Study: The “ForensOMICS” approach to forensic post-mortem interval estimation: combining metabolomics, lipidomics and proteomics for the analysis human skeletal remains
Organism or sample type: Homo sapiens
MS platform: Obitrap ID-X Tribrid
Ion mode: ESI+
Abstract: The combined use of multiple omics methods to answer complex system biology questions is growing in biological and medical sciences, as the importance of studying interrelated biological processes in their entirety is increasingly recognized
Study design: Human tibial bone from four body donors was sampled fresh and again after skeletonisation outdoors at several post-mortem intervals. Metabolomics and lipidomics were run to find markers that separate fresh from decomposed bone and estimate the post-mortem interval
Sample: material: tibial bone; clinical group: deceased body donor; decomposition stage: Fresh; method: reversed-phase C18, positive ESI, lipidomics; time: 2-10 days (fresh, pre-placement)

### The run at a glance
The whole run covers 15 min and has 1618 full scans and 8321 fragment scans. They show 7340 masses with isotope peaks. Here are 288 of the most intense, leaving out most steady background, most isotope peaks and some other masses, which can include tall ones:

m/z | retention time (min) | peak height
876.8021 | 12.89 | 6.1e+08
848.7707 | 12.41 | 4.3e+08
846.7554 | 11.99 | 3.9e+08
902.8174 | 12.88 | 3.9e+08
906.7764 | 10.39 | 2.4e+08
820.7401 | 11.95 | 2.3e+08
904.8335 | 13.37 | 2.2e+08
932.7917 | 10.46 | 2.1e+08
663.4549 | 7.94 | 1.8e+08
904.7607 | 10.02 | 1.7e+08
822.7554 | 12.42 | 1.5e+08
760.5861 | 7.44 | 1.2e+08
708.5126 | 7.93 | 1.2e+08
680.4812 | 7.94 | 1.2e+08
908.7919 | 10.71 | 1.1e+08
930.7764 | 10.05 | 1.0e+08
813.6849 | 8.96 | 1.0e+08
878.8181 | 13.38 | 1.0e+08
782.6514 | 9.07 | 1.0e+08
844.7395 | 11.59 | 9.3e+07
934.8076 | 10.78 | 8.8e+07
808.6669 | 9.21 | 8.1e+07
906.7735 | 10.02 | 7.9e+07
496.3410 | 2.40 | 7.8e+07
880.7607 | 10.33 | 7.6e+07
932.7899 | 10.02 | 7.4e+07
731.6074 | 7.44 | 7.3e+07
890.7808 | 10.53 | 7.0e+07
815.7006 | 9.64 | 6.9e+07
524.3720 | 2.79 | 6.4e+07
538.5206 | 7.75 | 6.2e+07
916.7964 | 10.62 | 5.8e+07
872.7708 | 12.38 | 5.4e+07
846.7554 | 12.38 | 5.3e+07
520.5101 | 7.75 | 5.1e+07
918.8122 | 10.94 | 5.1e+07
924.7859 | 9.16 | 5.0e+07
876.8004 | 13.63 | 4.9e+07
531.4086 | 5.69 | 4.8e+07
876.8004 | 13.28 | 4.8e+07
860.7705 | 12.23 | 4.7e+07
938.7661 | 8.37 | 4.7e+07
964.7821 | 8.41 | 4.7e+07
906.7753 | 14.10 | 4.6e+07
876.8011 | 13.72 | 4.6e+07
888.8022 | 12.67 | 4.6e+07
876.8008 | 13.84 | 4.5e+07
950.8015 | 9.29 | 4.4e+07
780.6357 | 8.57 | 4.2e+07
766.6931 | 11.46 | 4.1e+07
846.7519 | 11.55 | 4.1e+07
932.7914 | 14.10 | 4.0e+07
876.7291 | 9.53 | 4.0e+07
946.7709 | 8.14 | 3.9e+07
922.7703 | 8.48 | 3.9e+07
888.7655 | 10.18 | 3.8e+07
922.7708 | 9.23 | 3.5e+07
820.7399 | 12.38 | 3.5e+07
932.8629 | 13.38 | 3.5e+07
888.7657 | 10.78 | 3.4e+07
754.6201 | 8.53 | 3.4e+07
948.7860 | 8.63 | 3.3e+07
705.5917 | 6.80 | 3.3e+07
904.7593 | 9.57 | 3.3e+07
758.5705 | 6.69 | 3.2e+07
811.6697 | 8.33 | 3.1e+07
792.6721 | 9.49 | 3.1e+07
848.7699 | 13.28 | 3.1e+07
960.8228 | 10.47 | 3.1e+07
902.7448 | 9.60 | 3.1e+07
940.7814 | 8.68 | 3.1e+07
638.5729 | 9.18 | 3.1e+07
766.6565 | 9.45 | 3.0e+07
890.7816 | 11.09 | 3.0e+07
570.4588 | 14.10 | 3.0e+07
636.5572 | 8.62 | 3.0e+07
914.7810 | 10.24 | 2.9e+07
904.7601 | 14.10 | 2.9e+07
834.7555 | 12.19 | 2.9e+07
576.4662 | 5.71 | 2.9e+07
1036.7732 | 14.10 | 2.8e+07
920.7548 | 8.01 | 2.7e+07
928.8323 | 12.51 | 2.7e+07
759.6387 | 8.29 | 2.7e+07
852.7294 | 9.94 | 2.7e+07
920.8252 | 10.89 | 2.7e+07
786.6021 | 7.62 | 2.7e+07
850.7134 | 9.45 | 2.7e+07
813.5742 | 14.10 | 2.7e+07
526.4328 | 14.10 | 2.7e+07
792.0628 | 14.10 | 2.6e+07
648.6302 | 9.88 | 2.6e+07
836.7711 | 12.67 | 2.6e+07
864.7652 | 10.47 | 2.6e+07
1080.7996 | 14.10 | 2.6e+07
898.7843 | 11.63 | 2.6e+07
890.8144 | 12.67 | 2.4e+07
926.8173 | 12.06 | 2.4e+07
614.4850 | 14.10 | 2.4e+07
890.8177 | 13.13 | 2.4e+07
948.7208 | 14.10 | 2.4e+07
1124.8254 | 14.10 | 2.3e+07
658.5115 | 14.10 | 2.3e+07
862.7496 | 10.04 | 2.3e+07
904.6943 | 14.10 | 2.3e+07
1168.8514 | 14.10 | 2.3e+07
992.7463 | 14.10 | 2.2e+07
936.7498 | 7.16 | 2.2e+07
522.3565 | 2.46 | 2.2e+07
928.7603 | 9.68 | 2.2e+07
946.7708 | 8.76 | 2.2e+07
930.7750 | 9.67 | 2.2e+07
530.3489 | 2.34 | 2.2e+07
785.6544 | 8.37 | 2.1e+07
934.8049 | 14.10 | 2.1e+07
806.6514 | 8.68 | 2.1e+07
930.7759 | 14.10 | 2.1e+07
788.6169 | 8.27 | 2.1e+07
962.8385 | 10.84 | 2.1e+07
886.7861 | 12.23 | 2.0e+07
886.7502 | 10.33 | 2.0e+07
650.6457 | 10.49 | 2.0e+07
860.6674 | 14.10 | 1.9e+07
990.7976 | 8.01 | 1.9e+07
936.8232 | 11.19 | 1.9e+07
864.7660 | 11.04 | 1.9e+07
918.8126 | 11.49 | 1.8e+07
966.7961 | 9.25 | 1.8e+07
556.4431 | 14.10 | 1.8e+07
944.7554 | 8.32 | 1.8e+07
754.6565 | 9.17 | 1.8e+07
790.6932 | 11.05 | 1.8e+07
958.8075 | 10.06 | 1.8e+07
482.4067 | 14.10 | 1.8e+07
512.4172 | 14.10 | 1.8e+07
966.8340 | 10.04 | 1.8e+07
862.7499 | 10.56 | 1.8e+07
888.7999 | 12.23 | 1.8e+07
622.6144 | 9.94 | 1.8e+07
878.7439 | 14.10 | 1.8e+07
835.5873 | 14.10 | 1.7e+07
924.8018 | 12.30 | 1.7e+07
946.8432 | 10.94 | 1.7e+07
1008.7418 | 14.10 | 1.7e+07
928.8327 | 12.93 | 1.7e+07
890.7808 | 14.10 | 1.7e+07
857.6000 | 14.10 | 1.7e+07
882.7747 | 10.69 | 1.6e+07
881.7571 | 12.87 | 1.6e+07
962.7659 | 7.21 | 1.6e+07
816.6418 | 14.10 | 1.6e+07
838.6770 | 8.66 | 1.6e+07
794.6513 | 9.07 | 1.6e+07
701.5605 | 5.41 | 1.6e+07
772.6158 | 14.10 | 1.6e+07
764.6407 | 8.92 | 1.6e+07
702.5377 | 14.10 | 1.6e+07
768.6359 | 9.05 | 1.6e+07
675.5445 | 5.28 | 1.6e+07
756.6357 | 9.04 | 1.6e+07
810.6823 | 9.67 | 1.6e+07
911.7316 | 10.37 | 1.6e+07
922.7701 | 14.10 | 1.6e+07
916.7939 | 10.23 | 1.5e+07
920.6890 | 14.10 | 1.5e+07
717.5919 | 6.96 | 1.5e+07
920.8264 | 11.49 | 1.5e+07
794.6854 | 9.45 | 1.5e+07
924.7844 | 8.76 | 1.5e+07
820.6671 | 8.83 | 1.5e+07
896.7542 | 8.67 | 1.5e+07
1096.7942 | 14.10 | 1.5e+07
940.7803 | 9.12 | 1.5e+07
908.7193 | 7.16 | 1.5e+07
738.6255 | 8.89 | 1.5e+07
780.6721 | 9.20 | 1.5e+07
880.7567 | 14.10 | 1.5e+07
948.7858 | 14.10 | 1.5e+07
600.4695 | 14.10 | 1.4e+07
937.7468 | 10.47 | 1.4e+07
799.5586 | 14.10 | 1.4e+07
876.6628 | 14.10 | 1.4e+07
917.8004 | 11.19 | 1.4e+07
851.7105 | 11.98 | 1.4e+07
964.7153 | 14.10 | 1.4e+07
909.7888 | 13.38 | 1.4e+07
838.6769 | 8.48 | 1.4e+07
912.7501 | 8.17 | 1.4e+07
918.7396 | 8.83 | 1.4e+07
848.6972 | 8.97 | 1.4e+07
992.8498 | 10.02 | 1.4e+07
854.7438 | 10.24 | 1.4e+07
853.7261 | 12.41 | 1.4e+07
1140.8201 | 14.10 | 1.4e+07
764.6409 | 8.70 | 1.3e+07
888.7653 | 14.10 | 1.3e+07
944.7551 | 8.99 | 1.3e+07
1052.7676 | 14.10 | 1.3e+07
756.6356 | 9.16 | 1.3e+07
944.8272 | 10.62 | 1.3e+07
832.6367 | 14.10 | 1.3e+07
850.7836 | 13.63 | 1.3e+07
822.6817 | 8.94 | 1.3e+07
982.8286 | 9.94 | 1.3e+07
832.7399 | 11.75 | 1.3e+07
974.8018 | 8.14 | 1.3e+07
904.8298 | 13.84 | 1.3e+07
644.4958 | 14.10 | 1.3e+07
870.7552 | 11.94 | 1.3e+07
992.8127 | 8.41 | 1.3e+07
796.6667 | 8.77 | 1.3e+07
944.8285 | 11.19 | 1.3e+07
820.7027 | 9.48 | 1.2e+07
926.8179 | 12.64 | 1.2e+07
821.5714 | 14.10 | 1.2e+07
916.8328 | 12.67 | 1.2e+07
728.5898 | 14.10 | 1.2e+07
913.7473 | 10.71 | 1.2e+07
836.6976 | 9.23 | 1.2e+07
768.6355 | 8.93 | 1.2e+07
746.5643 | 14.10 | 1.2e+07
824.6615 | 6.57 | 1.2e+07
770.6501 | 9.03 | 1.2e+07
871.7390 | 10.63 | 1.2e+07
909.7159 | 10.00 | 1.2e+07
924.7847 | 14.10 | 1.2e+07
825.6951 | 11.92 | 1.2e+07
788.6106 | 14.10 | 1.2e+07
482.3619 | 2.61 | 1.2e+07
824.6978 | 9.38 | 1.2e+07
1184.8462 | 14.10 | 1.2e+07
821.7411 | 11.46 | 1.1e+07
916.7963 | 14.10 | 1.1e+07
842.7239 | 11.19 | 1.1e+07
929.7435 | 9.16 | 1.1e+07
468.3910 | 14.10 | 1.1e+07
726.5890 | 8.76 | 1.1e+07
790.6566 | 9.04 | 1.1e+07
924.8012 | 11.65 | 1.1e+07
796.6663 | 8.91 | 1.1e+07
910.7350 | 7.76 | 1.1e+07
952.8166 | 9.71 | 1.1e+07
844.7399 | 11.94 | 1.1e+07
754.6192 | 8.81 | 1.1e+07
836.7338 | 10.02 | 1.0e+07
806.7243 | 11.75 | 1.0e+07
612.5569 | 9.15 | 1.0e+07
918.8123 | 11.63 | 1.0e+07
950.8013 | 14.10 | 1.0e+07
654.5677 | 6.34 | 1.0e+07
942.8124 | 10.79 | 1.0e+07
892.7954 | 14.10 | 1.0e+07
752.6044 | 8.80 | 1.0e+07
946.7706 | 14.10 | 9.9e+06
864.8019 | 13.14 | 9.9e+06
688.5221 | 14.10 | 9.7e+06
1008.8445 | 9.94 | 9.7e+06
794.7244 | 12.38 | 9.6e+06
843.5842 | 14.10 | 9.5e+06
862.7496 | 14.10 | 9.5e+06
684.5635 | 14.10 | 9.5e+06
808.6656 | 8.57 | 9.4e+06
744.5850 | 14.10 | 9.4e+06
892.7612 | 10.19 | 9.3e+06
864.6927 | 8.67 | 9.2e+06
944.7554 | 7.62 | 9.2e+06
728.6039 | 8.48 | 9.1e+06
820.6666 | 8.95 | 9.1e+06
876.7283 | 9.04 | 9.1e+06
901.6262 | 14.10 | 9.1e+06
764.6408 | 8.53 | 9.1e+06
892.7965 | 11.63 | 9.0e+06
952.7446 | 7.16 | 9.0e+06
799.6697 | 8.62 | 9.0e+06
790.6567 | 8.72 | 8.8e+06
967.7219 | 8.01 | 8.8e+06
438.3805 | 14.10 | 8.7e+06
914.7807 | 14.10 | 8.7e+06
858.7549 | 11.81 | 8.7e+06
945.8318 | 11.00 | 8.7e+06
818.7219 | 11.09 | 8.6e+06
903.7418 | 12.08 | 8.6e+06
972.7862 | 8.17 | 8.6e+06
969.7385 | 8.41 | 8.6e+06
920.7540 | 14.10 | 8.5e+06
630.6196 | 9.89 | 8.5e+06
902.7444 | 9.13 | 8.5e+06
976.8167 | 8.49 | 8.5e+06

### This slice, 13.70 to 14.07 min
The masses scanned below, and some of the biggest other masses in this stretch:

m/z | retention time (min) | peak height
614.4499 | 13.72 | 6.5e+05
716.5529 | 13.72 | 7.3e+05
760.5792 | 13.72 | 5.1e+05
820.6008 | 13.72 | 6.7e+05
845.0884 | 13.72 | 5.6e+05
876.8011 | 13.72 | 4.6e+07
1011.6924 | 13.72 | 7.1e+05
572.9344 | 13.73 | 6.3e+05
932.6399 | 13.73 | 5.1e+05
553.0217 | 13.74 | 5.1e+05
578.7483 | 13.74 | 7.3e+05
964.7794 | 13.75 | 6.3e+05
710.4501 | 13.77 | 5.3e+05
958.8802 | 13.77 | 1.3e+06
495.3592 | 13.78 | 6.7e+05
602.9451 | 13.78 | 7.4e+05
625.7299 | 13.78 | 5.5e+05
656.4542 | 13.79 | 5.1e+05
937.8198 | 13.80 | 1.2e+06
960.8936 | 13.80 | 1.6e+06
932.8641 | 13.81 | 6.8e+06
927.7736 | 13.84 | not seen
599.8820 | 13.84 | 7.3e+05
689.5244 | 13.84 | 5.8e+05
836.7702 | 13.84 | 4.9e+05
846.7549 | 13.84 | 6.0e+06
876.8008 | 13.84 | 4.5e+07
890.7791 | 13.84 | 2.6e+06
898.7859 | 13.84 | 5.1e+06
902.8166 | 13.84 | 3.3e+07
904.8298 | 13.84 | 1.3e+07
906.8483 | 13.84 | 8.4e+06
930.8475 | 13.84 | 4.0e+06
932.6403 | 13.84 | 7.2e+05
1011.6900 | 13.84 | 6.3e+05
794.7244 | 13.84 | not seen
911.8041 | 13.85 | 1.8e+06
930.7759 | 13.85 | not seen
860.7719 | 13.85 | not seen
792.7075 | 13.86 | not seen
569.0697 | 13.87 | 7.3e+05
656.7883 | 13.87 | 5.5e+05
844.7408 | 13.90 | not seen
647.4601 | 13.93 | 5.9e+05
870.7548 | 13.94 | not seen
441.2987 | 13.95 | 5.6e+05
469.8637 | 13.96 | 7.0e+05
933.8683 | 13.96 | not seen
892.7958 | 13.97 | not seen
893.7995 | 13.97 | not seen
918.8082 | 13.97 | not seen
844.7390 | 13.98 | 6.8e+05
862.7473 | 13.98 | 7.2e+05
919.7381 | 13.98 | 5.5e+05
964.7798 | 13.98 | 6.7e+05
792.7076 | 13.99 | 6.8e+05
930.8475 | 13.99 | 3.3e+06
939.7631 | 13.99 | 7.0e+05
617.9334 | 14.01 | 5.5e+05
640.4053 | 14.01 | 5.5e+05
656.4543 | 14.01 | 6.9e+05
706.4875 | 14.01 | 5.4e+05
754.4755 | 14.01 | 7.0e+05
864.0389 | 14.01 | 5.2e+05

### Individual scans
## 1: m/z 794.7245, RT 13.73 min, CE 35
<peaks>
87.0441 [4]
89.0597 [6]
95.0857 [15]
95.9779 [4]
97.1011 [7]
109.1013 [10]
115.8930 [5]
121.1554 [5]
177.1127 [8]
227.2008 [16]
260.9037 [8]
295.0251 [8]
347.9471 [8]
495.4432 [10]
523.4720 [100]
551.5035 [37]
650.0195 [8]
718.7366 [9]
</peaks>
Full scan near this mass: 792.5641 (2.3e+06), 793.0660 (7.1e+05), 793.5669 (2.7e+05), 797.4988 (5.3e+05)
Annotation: Assigned product ions: 551.5035 C35H67O4+, 523.4720 C33H63O4+, 227.2008 C14H27O2+, 109.1013 C8H13+, 97.1011 C7H13+, 95.0857 C7H11+. C49H96NO6+; most likely C49H92O6 as [M+NH4]+. No structure assigned. Likely class: Glycerolipids.

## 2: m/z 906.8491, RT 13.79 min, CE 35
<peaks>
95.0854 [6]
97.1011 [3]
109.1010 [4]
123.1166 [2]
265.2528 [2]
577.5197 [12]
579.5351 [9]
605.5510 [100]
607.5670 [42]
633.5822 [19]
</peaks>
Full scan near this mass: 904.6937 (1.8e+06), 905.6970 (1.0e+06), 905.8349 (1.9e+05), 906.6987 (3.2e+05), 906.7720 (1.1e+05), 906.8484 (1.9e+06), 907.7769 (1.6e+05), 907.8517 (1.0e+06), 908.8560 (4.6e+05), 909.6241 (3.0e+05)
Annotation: Fragments: 633.5822 C41H77O4+, 607.5670 C39H75O4+, 605.5510 C39H73O4+, 577.5197 C37H69O4+. Level 3: TG 54:1 | C57H108O6 | [M+NH4]+.

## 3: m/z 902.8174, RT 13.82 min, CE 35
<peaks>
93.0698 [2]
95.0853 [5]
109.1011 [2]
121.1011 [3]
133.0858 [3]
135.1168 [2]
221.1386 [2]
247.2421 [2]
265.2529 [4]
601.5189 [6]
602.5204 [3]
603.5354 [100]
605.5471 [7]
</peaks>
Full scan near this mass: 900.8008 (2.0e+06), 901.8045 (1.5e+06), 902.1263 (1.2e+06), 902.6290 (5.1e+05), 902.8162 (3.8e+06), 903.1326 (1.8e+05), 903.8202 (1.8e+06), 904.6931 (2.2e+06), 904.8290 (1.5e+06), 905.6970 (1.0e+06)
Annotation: Level 3: TG 54:3 | C57H104O6 | [M+NH4]+. Only the total of carbons and double bonds is known.

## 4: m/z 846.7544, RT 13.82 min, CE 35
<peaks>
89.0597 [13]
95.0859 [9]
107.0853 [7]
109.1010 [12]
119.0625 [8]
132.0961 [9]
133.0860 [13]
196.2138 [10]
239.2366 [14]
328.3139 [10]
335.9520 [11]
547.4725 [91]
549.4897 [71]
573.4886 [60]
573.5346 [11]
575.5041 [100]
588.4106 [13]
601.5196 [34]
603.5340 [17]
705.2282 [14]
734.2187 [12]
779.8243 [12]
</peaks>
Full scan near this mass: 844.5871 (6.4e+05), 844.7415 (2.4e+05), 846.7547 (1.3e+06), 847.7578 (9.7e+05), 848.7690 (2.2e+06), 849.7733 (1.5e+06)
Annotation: Lipid: TG 50:3 (C53H96O6, [M+NH4]+).

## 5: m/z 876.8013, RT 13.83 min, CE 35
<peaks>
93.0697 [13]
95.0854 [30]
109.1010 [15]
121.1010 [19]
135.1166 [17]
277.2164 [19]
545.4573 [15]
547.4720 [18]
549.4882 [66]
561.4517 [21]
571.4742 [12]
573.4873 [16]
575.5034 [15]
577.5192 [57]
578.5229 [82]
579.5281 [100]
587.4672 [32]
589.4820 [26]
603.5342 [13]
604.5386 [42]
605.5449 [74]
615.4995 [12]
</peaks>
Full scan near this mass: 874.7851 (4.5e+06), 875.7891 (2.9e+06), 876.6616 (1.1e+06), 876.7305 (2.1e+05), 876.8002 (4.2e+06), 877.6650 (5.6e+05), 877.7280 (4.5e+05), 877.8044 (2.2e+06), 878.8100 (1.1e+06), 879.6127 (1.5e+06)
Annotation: Lipid: TG 52:2 (C55H102O6, [M+NH4]+).

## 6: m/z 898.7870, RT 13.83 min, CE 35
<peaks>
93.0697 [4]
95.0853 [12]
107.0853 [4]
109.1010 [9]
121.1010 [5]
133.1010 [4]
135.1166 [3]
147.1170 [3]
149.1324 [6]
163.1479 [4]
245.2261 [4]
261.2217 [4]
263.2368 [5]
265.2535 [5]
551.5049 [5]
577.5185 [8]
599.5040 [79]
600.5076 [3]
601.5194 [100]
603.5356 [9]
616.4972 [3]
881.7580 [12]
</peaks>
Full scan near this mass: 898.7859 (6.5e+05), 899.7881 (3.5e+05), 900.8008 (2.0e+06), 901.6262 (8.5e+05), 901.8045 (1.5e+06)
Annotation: Composition C55H105NNaO6+; not identified further. Another ion of the same compound would help confirm this.

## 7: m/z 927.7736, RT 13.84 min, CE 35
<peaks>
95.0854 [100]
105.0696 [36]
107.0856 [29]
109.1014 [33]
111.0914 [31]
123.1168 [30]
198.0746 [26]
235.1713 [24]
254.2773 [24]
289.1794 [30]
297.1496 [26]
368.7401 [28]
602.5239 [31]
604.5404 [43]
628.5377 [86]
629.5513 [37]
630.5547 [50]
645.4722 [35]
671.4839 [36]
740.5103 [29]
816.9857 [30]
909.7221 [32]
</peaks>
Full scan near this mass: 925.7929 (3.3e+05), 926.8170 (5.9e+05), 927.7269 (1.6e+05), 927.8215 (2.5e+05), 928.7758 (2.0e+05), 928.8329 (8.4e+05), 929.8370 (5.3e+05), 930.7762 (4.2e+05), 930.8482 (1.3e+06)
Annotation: Small ions: 123.1168 C9H15+, 111.0914 C6H11N2+, 109.1014 C8H13+, 105.0696 C8H9+, 95.0854 C7H11+.

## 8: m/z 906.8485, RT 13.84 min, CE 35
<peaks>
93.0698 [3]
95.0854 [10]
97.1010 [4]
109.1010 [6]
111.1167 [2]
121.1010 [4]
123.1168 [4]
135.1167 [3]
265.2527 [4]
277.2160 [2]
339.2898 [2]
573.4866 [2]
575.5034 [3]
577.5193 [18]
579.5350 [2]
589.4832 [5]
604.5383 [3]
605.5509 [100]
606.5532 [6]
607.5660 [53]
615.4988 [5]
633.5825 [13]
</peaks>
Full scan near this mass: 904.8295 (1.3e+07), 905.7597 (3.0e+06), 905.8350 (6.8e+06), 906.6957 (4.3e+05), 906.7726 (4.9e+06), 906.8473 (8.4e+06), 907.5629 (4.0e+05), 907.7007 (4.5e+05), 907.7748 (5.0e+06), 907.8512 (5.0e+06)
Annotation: triacylglycerol; TG 54:1; C57H108O6; [M+NH4]+.

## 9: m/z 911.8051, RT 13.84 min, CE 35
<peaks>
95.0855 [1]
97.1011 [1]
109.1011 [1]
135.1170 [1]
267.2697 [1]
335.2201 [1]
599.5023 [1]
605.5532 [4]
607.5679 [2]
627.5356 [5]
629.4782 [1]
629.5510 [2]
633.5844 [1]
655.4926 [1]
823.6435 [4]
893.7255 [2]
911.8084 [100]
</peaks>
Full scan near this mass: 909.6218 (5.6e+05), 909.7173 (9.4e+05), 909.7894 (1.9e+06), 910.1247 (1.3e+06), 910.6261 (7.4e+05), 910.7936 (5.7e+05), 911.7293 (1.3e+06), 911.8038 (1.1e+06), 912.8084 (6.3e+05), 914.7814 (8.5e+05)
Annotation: Comes out with scan 2, and together they fit one molecule, C57H108O6, as [M+NH4]+ there and [M+Na]+ here. From this scan alone: Ion formula probably C59H107O6+. This scan alone may not settle the call. The spectrum may be mixed.

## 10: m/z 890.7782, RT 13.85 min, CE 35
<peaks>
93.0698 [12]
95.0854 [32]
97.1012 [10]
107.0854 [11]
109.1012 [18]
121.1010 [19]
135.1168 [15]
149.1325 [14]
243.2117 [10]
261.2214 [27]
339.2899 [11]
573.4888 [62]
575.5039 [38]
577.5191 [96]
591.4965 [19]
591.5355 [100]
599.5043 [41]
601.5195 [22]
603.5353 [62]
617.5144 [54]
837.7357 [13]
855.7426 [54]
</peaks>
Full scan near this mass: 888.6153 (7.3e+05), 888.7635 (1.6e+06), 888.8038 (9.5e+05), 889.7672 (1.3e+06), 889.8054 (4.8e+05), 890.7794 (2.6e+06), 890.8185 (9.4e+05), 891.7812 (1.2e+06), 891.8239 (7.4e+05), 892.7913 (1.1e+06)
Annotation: C55H104NO7+; most likely C55H100O7 as [M+NH4]+. No structure assigned. Likely class: Glycerolipids. This scan alone may not settle the call.

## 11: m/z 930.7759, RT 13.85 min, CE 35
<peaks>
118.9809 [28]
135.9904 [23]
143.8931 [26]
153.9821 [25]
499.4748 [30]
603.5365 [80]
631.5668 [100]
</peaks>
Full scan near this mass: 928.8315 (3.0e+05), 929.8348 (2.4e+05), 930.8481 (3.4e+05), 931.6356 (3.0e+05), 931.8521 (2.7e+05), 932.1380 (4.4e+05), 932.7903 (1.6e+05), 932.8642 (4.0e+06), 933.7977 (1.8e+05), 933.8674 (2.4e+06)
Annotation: Composition C57H104NO8+; not identified further. Likely class: Glycerolipids. This scan alone may not settle the call.

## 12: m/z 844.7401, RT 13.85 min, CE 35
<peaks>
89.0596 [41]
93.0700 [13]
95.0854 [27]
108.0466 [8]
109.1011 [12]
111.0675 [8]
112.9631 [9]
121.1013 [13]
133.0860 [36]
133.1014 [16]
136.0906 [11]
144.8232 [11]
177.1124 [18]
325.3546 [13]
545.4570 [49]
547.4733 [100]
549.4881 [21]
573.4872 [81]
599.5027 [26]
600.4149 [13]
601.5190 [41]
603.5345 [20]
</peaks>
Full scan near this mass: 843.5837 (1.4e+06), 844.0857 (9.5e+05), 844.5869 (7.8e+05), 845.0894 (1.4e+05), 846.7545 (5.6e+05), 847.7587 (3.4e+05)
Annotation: [M+NH4]+ of TG 50:4, C53H94O6 (rule-based lipid annotation).

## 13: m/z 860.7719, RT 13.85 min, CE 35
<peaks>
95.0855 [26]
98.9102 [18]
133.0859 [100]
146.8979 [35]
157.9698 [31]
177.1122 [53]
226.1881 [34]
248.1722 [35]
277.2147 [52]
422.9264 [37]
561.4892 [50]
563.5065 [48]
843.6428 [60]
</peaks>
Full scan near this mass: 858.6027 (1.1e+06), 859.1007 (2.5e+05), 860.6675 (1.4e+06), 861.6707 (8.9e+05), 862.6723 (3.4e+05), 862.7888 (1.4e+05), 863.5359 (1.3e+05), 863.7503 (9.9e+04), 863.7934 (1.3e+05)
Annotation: Ion formula probably C54H102NO6+.

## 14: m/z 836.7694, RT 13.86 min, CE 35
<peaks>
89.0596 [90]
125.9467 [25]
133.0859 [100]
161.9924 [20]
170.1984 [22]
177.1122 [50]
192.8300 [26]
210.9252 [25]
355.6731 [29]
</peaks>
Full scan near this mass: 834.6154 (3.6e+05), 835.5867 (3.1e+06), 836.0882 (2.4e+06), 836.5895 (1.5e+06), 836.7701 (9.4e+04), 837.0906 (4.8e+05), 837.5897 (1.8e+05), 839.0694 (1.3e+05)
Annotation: C52H102NO6+; most likely C52H98O6 as [M+NH4]+. No structure assigned. This scan alone may not settle the call. The spectrum may be mixed.

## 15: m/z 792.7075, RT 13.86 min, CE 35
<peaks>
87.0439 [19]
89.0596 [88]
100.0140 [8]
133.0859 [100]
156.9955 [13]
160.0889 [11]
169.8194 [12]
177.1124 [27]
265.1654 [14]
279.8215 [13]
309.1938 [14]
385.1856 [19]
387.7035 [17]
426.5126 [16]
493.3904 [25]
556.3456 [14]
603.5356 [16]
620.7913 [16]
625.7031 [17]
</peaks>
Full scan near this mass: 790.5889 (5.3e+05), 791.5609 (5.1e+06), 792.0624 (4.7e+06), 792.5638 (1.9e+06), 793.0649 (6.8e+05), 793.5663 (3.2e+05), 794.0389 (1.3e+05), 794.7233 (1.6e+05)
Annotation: Fragment formulas: 603.5356 C39H71O4+, 493.3904 C30H53O5+, 265.1654 C12H25O6+, 87.0439 C4H7O2+. Ion formula probably C49H94NO6+.

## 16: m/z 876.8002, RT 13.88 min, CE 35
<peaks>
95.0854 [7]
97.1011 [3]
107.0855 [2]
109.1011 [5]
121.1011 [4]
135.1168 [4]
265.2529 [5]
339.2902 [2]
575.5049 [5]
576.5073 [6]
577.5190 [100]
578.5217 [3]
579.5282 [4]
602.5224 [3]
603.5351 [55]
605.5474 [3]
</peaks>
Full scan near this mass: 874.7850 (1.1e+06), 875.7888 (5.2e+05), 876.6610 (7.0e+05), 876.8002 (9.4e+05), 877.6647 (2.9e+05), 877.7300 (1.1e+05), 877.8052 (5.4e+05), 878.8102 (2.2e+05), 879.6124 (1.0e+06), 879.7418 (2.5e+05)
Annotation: Lipid: TG 52:2 (C55H102O6, [M+NH4]+).

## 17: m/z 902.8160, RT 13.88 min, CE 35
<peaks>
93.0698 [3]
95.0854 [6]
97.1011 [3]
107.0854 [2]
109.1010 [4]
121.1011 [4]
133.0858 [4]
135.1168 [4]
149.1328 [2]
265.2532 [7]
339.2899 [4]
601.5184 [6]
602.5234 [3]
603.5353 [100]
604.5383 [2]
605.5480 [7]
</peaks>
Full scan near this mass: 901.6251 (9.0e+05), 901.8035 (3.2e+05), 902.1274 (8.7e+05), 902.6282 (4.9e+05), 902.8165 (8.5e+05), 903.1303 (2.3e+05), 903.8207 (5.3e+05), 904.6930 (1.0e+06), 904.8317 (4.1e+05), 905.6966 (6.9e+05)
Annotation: Fragment formulas: 605.5480 C39H73O4+, 603.5353 C39H71O4+, 601.5184 C39H69O4+, 265.2532 C18H33O+, 109.1010 C8H13+, 95.0854 C7H11+. Level 3: TG 54:3 | C57H104O6 | [M+NH4]+.

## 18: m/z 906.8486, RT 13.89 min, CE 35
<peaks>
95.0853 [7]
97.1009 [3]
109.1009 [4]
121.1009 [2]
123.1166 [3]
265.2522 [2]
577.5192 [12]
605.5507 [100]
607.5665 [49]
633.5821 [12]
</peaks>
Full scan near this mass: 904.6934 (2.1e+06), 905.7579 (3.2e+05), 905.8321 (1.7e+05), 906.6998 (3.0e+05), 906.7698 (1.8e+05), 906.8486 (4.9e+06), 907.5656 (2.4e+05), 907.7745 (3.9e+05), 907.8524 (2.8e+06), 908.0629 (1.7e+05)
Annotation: Assigned ions: 633.5821 C41H77O4+, 607.5665 C39H75O4+, 605.5507 C39H73O4+, 577.5192 C37H69O4+, 109.1009 C8H13+, 95.0853 C7H11+. triacylglycerol; TG 54:1; C57H108O6; [M+NH4]+.

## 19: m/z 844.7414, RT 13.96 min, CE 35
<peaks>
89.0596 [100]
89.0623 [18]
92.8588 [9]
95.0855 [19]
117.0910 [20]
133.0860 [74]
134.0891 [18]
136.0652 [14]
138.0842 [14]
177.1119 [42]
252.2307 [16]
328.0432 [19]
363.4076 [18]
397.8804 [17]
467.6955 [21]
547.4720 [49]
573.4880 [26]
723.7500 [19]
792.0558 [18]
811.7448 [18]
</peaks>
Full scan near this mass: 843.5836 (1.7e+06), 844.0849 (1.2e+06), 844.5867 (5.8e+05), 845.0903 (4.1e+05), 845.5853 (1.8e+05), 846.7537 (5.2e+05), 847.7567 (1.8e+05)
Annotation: Peaks explained: 573.4880 C37H65O4+, 547.4720 C35H63O4+, 117.0910 C6H13O2+, 95.0855 C7H11+. Lipid: TG 50:4 (C53H94O6, [M+NH4]+).

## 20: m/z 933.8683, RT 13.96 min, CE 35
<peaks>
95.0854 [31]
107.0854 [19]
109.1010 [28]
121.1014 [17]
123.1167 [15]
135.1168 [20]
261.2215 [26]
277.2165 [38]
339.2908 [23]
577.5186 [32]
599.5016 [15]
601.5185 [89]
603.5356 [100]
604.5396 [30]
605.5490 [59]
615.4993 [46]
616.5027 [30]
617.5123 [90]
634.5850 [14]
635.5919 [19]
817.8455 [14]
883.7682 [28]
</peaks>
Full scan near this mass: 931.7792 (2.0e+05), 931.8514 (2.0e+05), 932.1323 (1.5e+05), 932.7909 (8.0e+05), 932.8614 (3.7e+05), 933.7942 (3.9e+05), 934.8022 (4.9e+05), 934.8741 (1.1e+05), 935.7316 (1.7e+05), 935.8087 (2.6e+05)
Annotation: Composition C59H114NO6+; not identified further. Likely class: Glycerolipids. What was isolated is the M+1 isotope of that ion.

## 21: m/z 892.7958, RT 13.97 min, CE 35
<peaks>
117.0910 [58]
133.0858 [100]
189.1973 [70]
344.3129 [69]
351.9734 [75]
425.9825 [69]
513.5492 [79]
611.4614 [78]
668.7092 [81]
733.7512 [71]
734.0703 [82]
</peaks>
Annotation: Composition C55H106NO7+; not identified further. This scan alone may not settle the call.

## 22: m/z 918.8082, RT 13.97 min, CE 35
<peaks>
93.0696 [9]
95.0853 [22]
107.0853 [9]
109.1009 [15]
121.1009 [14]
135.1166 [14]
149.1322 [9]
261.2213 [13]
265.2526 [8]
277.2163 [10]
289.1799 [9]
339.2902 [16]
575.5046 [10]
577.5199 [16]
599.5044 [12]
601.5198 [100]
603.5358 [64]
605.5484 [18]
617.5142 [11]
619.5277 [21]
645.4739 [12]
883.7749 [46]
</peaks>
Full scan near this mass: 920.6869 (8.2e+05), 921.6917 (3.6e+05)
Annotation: C57H108NO7+; most likely C57H104O7 as [M+NH4]+. No structure assigned. Likely class: Glycerolipids.

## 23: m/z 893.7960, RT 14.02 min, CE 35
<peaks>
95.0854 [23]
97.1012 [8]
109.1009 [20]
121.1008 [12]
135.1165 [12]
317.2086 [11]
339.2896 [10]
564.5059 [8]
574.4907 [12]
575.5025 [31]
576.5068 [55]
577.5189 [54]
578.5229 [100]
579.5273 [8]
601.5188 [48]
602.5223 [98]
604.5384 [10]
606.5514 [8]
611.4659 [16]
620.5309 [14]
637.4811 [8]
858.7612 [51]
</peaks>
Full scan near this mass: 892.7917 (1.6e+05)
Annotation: Ion formula probably C57H106NaO5+.

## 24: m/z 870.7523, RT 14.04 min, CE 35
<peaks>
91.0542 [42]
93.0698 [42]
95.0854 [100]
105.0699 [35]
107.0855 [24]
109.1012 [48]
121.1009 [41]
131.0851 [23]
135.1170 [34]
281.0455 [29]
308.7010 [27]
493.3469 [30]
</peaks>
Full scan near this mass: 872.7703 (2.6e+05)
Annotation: Composition C53H101NNaO6+; not identified further. Another ion of the same compound would help confirm this.

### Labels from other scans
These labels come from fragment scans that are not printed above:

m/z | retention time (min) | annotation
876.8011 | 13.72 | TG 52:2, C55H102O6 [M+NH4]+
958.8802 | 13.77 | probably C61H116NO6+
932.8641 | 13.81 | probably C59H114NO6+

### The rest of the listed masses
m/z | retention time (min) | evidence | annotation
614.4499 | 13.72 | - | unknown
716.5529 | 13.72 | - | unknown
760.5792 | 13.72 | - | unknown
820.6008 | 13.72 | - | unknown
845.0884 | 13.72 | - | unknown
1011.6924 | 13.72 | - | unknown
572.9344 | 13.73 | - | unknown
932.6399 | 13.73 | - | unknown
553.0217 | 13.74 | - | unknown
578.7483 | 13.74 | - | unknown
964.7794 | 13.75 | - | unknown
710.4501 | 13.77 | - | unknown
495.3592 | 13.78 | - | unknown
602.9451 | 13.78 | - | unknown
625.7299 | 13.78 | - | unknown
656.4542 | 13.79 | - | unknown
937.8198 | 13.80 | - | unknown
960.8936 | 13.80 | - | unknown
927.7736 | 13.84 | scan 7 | unknown
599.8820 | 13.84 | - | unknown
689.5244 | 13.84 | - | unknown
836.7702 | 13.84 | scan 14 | probably C52H98O6 [M+NH4]+ (the spectrum may be mixed)
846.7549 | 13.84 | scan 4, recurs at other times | TG 50:3, C53H96O6 [M+NH4]+ (perhaps background, or a peak's tail)
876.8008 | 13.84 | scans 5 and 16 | TG 52:2, C55H102O6 [M+NH4]+
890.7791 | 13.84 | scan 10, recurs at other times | probably C55H100O7 [M+NH4]+ (perhaps background, or a peak's tail)
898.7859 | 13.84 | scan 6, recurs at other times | probably C55H105NNaO6+ (perhaps background, or a peak's tail)
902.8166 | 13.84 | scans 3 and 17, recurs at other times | TG 54:3, C57H104O6 [M+NH4]+ (perhaps background, or a peak's tail)
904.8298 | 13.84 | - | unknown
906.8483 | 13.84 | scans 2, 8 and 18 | TG 54:1, C57H108O6 [M+NH4]+
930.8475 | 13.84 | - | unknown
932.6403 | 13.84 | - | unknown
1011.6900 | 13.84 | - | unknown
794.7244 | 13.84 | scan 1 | probably C49H92O6 [M+NH4]+ (not in the survey scan, so doubtful)
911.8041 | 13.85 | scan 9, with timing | tentatively C59H107O6+ (the spectrum may be mixed), though it may just be [M+Na]+ of the molecule that gives 906.8483 (TG 54:1)
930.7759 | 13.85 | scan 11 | probably C57H104NO8+ (not in the survey scan, so doubtful)
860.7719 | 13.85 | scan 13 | tentatively C54H102NO6+ (not in the survey scan, so doubtful)
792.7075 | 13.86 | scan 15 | tentatively C49H94NO6+ (not in the survey scan, so doubtful)
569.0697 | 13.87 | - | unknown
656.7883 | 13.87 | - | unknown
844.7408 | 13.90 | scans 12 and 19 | TG 50:4, C53H94O6 [M+NH4]+ (not in the survey scan, so doubtful)
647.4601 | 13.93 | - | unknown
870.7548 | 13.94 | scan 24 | probably C53H101NNaO6+ (not in the survey scan, so doubtful)
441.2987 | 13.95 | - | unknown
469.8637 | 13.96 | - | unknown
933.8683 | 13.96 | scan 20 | perhaps an isotope peak of C59H114NO6+ (not in the survey scan, so doubtful)
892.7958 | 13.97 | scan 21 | probably C55H106NO7+ (not in the survey scan, so doubtful)
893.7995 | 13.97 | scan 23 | tentatively C57H106NaO5+ (not in the survey scan, so doubtful)
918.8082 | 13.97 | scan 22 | probably C57H104O7 [M+NH4]+ (not in the survey scan, so doubtful)
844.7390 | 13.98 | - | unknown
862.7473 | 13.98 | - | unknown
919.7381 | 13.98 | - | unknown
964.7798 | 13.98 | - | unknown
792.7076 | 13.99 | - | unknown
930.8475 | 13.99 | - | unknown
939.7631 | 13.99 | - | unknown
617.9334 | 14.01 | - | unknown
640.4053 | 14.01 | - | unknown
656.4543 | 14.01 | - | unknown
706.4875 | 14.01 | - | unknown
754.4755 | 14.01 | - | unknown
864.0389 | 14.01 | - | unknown